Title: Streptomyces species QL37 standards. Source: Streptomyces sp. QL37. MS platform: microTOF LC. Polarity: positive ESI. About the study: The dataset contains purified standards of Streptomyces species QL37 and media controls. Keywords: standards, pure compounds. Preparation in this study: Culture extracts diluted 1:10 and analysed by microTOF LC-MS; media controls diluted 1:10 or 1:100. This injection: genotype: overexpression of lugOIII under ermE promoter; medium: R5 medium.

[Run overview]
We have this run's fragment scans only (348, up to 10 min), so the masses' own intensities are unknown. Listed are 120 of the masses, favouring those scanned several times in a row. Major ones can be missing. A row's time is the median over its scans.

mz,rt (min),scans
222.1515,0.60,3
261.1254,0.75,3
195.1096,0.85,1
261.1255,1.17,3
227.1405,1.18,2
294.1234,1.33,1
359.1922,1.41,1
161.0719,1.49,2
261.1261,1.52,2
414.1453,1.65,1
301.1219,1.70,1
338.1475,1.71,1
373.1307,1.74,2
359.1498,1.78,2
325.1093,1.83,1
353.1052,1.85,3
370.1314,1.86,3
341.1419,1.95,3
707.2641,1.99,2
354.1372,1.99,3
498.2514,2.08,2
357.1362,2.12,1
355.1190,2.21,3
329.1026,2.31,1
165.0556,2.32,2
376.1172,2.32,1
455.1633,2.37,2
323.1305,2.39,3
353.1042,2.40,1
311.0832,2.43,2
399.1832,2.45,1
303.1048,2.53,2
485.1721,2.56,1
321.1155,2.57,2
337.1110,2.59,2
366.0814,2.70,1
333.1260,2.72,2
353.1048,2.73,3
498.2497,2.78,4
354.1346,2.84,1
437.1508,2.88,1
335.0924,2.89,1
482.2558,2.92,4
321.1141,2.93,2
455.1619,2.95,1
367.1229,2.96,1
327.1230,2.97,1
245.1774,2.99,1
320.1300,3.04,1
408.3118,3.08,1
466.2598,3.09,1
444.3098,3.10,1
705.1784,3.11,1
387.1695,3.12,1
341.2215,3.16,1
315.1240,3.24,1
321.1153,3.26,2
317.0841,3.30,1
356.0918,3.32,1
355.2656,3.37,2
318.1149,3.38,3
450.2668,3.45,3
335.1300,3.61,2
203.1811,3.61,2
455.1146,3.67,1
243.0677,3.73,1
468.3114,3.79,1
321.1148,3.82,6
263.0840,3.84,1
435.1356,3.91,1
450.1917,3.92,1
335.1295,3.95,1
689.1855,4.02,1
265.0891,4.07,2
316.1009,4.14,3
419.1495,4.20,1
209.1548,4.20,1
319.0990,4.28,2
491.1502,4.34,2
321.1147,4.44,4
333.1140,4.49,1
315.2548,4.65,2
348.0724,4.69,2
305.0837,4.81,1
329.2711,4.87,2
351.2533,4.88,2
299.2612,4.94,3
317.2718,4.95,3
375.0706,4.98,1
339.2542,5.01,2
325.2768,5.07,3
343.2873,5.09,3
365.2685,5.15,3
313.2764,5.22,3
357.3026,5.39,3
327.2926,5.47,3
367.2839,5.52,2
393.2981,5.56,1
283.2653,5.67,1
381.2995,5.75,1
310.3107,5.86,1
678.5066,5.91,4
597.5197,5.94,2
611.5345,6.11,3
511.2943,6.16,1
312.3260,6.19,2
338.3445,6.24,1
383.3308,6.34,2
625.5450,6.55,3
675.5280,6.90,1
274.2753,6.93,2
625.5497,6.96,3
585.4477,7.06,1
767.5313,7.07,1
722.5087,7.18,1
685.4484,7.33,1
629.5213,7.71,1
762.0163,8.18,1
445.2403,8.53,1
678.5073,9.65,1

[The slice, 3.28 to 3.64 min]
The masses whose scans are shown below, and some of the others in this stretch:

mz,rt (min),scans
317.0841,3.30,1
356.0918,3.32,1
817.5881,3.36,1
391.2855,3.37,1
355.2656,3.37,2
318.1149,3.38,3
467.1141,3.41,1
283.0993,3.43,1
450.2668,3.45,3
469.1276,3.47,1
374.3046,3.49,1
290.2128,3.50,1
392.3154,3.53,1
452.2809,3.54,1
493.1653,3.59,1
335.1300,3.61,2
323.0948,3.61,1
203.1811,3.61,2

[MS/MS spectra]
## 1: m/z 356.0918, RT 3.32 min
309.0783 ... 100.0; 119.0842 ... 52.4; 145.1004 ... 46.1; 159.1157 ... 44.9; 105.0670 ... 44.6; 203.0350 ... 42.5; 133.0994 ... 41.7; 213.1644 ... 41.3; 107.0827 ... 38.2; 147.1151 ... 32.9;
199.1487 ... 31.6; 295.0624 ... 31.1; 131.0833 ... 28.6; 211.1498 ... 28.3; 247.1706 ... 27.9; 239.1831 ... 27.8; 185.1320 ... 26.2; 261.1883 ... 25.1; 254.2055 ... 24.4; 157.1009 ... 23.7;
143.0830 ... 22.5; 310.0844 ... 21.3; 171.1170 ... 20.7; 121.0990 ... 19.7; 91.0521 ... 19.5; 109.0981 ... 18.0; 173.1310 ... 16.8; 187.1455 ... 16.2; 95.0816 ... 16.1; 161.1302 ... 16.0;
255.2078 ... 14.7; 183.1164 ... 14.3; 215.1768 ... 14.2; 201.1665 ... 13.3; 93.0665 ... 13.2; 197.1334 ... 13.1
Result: Ranked ion formulas (unconfirmed): C14H18N3O6S+ 0.54. Top candidate: [M+H]+ of C14H17N3O6S.

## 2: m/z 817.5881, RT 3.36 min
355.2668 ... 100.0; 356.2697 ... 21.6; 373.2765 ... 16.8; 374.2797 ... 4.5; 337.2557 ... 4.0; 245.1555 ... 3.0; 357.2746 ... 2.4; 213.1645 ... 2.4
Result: The ion is C48H81O10+.

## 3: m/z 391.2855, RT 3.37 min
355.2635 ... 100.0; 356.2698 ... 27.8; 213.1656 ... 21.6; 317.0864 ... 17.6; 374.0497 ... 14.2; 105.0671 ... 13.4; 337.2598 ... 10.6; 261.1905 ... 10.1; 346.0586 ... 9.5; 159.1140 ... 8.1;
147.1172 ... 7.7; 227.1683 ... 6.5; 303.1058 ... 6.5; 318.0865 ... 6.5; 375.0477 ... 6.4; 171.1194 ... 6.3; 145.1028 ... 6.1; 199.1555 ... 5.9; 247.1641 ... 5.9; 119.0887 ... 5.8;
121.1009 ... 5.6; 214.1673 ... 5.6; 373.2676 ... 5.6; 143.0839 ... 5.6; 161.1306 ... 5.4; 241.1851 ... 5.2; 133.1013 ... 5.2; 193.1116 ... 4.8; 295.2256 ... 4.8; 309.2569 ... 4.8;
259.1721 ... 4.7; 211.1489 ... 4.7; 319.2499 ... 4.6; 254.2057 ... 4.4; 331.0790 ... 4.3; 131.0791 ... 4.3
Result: Precursor loses 2 H2O to 355.2635. Ion C24H39O4+, likely [M+H]+ of C24H38O4; structure open.

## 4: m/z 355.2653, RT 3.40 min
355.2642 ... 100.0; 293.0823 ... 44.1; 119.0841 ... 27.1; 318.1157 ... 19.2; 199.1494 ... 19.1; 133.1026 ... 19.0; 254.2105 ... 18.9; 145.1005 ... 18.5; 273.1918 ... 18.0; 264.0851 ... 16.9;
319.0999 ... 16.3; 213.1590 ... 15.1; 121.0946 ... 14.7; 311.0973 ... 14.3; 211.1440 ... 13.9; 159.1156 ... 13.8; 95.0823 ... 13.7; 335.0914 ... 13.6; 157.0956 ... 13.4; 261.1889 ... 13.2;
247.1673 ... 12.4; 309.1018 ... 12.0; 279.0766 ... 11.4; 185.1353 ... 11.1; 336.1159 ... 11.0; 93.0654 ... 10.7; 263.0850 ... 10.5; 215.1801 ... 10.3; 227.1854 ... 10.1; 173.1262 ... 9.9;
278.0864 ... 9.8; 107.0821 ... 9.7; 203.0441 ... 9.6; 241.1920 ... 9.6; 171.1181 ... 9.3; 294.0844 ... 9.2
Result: Elutes with scan 3, and together they fit one molecule, C24H38O4, as [M+H]+ there and [M+H-2H2O]+ here. That would make the ion C24H35O2+.

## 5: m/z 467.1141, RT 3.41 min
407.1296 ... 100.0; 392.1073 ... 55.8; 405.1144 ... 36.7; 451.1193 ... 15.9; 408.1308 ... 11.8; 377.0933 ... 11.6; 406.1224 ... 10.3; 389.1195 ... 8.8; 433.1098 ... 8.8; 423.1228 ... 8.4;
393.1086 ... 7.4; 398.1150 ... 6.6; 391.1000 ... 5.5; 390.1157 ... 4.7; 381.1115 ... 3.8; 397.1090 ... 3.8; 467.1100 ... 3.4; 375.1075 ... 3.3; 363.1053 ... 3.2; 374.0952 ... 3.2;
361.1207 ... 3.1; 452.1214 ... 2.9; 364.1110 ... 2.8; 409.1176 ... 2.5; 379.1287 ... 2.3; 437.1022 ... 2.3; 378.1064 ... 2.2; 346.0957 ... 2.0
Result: Best ion formula, uncertain: C28H19O7+. A better scan would help confirm this.

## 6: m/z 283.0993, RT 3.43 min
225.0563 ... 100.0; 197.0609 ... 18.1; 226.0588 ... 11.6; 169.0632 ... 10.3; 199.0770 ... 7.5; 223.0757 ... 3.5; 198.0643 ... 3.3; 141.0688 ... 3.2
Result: Ion C17H15O4+, likely [M+H]+ of C17H14O4; structure open.

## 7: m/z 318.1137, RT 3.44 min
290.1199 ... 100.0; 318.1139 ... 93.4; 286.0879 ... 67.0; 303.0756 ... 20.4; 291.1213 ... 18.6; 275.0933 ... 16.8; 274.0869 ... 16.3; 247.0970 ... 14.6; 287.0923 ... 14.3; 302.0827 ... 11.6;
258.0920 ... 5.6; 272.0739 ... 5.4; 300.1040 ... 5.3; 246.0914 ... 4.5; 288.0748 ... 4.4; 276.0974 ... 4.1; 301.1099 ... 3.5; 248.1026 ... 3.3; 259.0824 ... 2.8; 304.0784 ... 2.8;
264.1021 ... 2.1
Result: Precursor loses CH4O to 286.0879. Ion C20H16NO3+, likely [M+H]+ of C20H15NO3; structure open.

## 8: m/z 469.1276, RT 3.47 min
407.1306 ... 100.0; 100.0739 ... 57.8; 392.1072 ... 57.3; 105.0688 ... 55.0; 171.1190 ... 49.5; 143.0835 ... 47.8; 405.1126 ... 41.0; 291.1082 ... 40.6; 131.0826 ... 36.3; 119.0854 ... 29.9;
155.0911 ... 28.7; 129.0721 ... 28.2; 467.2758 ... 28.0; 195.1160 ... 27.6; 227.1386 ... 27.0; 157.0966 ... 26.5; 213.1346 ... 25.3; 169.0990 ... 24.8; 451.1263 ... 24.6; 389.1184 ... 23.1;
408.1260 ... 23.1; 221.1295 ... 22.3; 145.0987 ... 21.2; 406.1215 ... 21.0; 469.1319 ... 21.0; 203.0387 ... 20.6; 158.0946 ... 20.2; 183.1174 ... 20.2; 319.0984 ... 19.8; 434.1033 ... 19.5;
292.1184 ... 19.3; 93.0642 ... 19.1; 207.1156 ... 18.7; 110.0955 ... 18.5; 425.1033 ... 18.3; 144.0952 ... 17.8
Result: Precursor loses CH2O2 + H2O to 405.1126.

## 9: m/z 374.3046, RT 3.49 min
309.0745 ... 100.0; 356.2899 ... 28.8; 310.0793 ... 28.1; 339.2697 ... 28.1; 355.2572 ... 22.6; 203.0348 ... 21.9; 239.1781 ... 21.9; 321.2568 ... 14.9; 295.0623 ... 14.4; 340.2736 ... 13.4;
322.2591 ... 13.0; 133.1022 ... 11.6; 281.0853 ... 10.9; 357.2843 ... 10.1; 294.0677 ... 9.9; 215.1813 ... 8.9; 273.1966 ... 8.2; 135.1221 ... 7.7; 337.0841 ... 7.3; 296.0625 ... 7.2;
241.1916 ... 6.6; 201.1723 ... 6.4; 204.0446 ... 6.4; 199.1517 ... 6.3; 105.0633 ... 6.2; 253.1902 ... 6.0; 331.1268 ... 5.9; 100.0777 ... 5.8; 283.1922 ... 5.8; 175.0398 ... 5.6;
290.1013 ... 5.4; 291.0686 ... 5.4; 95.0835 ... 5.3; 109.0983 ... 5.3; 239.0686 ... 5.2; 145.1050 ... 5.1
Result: Precursor loses H2O to 356.2899. Best ion formula, uncertain: C24H40NO2+. This ion alone may not settle the call. Much of the strong signal is not assigned to this ion.

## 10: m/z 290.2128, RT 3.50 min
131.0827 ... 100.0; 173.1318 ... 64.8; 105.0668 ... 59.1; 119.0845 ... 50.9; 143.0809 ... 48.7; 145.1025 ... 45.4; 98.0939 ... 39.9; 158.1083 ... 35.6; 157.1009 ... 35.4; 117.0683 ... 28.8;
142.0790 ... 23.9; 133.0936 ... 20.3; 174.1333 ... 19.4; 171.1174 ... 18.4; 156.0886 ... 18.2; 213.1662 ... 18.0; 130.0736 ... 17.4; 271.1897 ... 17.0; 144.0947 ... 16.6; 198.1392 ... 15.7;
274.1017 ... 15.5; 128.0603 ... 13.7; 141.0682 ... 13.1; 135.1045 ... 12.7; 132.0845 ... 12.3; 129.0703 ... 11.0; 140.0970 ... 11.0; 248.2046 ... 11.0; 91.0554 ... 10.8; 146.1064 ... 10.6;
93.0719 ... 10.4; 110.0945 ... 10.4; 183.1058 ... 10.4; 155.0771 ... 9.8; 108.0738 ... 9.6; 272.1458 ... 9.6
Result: Ion C18H28NO2+, likely [M+H]+ of C18H27NO2; structure open.

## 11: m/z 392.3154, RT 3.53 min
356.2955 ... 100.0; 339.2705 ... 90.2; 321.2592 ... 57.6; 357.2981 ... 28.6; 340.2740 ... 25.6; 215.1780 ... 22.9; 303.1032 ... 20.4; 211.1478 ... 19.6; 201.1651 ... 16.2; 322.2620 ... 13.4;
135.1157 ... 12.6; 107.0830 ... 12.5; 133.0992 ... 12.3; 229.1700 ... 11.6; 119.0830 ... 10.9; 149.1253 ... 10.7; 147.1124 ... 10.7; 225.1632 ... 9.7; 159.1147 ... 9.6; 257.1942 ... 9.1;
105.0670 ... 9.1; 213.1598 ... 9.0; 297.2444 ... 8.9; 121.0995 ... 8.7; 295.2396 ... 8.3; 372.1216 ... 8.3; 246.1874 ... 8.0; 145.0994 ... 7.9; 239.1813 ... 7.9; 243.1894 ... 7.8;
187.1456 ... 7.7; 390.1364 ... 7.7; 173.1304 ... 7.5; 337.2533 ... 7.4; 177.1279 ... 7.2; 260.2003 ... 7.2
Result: Ion C24H42NO3+, likely [M+H]+ of C24H41NO3; structure open.
Chance of each structure for C24H41NO3 [M+H]+:
CC(CCC(N)=O)C1CCC2C3CCC4CC(O)CCC4(C)C3CC(O)C12C: 0.33
CC(CCC(N)=O)C1CCC2C3C(O)CC4CC(O)CCC4(C)C3CCC12C: 0.05
something else: 0.62

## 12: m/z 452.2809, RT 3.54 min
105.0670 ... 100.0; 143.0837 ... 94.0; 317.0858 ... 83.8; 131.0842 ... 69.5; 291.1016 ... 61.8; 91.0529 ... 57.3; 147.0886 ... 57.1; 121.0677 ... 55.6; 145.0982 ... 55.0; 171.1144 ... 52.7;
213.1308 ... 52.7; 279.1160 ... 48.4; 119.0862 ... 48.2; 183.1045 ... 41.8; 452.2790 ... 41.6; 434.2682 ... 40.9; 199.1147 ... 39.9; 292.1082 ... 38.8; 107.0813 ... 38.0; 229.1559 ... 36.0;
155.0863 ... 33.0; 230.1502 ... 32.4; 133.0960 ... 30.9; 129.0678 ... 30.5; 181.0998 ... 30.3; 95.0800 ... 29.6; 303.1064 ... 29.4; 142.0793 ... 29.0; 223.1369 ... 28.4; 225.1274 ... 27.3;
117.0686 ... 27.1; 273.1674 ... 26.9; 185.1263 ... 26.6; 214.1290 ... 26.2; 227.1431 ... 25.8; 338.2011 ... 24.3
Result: Precursor loses H2O to 434.2682. Best ion formula, uncertain: C28H38NO4+.

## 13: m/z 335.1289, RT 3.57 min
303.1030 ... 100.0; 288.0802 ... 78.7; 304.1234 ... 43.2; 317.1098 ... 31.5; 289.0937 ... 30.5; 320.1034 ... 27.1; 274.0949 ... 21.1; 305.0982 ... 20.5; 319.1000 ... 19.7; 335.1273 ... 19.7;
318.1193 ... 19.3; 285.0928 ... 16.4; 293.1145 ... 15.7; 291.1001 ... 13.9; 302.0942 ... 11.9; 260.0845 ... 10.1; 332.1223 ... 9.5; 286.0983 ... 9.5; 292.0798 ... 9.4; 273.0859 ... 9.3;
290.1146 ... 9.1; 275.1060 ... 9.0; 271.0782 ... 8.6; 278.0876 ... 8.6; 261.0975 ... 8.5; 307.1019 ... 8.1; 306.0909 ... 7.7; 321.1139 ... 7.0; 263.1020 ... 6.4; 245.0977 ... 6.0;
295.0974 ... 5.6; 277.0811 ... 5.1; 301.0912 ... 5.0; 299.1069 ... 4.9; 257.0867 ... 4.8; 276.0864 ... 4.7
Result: Precursor loses CH4O to 303.1030, C2H2O to 293.1145. Best ion formula, uncertain: C21H19O4+.

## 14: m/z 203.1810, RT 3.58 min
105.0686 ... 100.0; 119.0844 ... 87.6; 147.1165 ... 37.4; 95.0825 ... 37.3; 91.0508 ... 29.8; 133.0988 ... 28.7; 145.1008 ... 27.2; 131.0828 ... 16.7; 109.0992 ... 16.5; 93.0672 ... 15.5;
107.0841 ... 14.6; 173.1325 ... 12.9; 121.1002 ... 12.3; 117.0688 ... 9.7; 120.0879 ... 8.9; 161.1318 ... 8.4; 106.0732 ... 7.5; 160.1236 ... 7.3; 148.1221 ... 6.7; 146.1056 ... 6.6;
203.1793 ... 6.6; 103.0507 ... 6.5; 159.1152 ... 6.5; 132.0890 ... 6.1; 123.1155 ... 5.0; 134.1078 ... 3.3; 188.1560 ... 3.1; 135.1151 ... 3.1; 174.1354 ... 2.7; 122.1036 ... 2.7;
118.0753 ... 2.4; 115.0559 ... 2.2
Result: The ion is C15H23+.

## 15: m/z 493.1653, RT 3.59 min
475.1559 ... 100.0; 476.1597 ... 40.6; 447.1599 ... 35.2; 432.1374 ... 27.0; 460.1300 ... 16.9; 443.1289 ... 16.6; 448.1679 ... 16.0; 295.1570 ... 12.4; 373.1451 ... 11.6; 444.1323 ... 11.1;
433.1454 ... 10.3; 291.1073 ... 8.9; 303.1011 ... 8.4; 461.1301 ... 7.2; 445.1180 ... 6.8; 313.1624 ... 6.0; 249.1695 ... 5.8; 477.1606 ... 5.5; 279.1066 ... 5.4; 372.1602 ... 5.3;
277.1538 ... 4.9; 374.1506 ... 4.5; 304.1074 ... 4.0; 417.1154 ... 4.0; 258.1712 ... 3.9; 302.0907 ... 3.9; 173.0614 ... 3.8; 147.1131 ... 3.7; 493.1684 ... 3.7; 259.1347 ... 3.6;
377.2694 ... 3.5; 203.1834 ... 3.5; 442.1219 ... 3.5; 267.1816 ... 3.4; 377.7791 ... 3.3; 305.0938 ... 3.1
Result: Precursor loses H2O to 475.1559, CH2O2 to 447.1599, C2H4O2 to 433.1454. Ranked ion formulas (unconfirmed): C19H29N2O13+ 0.44; C23H29N2O8S+ 0.30.

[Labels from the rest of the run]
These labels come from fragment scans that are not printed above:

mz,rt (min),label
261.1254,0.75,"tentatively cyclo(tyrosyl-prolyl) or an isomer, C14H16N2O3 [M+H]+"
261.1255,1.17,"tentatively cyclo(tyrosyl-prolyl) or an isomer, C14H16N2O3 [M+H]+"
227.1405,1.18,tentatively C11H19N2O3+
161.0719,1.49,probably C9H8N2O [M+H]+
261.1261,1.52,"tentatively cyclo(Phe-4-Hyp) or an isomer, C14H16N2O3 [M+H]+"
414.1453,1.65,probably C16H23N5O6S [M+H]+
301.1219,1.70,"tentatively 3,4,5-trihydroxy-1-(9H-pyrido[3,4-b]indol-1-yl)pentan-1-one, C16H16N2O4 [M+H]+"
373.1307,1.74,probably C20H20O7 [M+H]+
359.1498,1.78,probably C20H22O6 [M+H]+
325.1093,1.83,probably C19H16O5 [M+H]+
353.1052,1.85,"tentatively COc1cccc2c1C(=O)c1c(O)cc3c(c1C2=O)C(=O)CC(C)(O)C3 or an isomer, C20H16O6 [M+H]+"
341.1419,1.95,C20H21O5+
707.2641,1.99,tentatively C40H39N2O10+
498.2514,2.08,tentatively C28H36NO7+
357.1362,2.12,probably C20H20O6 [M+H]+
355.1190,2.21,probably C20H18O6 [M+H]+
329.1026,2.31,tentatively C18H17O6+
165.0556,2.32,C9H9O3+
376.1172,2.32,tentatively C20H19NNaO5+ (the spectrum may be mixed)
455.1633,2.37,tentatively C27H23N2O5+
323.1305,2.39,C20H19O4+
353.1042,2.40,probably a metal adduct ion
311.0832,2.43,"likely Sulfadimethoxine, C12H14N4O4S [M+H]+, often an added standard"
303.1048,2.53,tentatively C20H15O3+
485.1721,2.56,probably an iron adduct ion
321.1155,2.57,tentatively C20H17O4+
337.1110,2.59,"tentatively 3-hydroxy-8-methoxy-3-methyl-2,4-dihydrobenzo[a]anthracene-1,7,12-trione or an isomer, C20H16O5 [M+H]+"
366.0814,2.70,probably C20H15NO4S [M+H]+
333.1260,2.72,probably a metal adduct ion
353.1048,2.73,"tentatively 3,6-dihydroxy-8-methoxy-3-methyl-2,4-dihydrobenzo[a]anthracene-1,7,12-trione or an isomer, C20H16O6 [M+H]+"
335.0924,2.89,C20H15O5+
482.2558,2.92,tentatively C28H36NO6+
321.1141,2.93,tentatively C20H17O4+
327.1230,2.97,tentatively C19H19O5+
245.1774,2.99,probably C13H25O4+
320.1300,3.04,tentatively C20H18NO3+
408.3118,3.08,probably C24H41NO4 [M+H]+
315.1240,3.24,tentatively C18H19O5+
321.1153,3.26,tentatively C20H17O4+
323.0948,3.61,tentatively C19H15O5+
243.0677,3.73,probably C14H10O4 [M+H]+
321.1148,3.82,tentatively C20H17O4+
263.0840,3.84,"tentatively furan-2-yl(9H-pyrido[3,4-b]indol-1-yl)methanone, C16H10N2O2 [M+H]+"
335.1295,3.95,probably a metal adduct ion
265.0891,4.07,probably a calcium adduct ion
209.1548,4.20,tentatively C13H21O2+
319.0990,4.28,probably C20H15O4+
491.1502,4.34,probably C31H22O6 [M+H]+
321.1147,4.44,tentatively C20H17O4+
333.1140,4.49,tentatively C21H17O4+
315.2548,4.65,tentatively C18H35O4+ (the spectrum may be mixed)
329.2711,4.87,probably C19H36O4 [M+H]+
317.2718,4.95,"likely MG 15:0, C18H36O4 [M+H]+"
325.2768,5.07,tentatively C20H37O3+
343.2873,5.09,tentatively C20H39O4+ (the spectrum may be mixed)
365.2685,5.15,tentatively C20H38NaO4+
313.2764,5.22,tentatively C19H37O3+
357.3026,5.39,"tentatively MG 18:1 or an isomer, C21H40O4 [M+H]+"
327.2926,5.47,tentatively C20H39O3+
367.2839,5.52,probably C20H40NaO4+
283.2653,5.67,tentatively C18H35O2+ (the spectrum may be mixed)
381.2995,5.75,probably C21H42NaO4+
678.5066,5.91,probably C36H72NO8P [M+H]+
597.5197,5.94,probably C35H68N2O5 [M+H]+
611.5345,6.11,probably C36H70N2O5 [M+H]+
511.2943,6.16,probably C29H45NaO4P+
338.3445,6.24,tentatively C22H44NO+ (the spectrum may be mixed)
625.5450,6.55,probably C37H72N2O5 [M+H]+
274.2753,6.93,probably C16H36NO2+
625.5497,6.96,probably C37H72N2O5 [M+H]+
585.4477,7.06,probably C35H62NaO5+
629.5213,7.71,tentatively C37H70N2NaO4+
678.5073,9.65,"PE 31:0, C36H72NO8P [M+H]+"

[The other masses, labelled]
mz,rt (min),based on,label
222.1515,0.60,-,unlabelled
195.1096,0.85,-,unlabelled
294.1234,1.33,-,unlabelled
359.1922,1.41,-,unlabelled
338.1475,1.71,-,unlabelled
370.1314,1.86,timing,probably [M+NH4]+ of the molecule that gives 353.1052 (C20H16O6)
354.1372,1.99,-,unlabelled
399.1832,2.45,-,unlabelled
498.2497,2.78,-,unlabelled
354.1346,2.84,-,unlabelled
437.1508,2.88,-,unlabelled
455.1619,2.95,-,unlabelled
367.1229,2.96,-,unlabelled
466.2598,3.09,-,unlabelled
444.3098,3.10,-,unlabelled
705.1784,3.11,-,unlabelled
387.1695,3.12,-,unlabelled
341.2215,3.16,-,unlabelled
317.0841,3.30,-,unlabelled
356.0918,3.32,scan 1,unlabelled
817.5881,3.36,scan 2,C48H81O10+
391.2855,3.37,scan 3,probably C24H38O4 [M+H]+
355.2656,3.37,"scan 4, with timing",probably [M+H-2H2O]+ of the molecule that gives 391.2855 (C24H38O4)
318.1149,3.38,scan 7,probably C20H15NO3 [M+H]+
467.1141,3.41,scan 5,tentatively C28H19O7+
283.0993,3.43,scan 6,probably C17H14O4 [M+H]+
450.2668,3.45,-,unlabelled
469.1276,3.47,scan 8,unlabelled
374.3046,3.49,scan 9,tentatively C24H40NO2+ (the spectrum may be mixed)
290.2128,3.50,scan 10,probably C18H27NO2 [M+H]+
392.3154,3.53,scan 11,probably C24H41NO3 [M+H]+
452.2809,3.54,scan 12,tentatively C28H38NO4+
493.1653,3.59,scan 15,unlabelled
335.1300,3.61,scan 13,tentatively C21H19O4+
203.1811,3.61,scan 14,C15H23+
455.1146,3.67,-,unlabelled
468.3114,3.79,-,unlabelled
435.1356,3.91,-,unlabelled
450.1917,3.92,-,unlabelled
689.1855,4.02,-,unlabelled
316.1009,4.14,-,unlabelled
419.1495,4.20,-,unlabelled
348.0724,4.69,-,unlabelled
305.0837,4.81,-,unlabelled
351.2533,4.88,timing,probably [M+Na]+ of the molecule that gives 329.2711 (C19H36O4)
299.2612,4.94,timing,probably [M+H-H2O]+ of the molecule that gives 317.2718 (likely MG 15:0)
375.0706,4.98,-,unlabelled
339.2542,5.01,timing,probably [M+Na]+ of the molecule that gives 317.2718 (likely MG 15:0)
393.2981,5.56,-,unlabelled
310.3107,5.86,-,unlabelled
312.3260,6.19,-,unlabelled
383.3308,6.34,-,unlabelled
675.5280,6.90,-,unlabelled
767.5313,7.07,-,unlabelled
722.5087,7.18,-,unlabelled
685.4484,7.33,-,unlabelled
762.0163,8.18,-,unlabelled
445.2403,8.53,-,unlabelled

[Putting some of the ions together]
- At 1.85 min, 2 masses probably come from one molecule, tentatively COc1cccc2c1C(=O)c1c(O)cc3c(c1C2=O)C(=O)CC(C)(O)C3 or an isomer (C20H16O6): 353.1052 [M+H]+ and 370.1314 [M+NH4]+.
- At 3.37 min, 2 masses probably come from one molecule, C24H38O4: 391.2855 [M+H]+ and 355.2656 [M+H-2H2O]+.
- At 4.87 min, 2 masses probably come from one molecule, C19H36O4: 329.2711 [M+H]+ and 351.2533 [M+Na]+.
- At 4.95 min, 3 masses probably come from one molecule, likely MG 15:0 (C18H36O4): 317.2718 [M+H]+, 339.2542 [M+Na]+ and 299.2612 [M+H-H2O]+.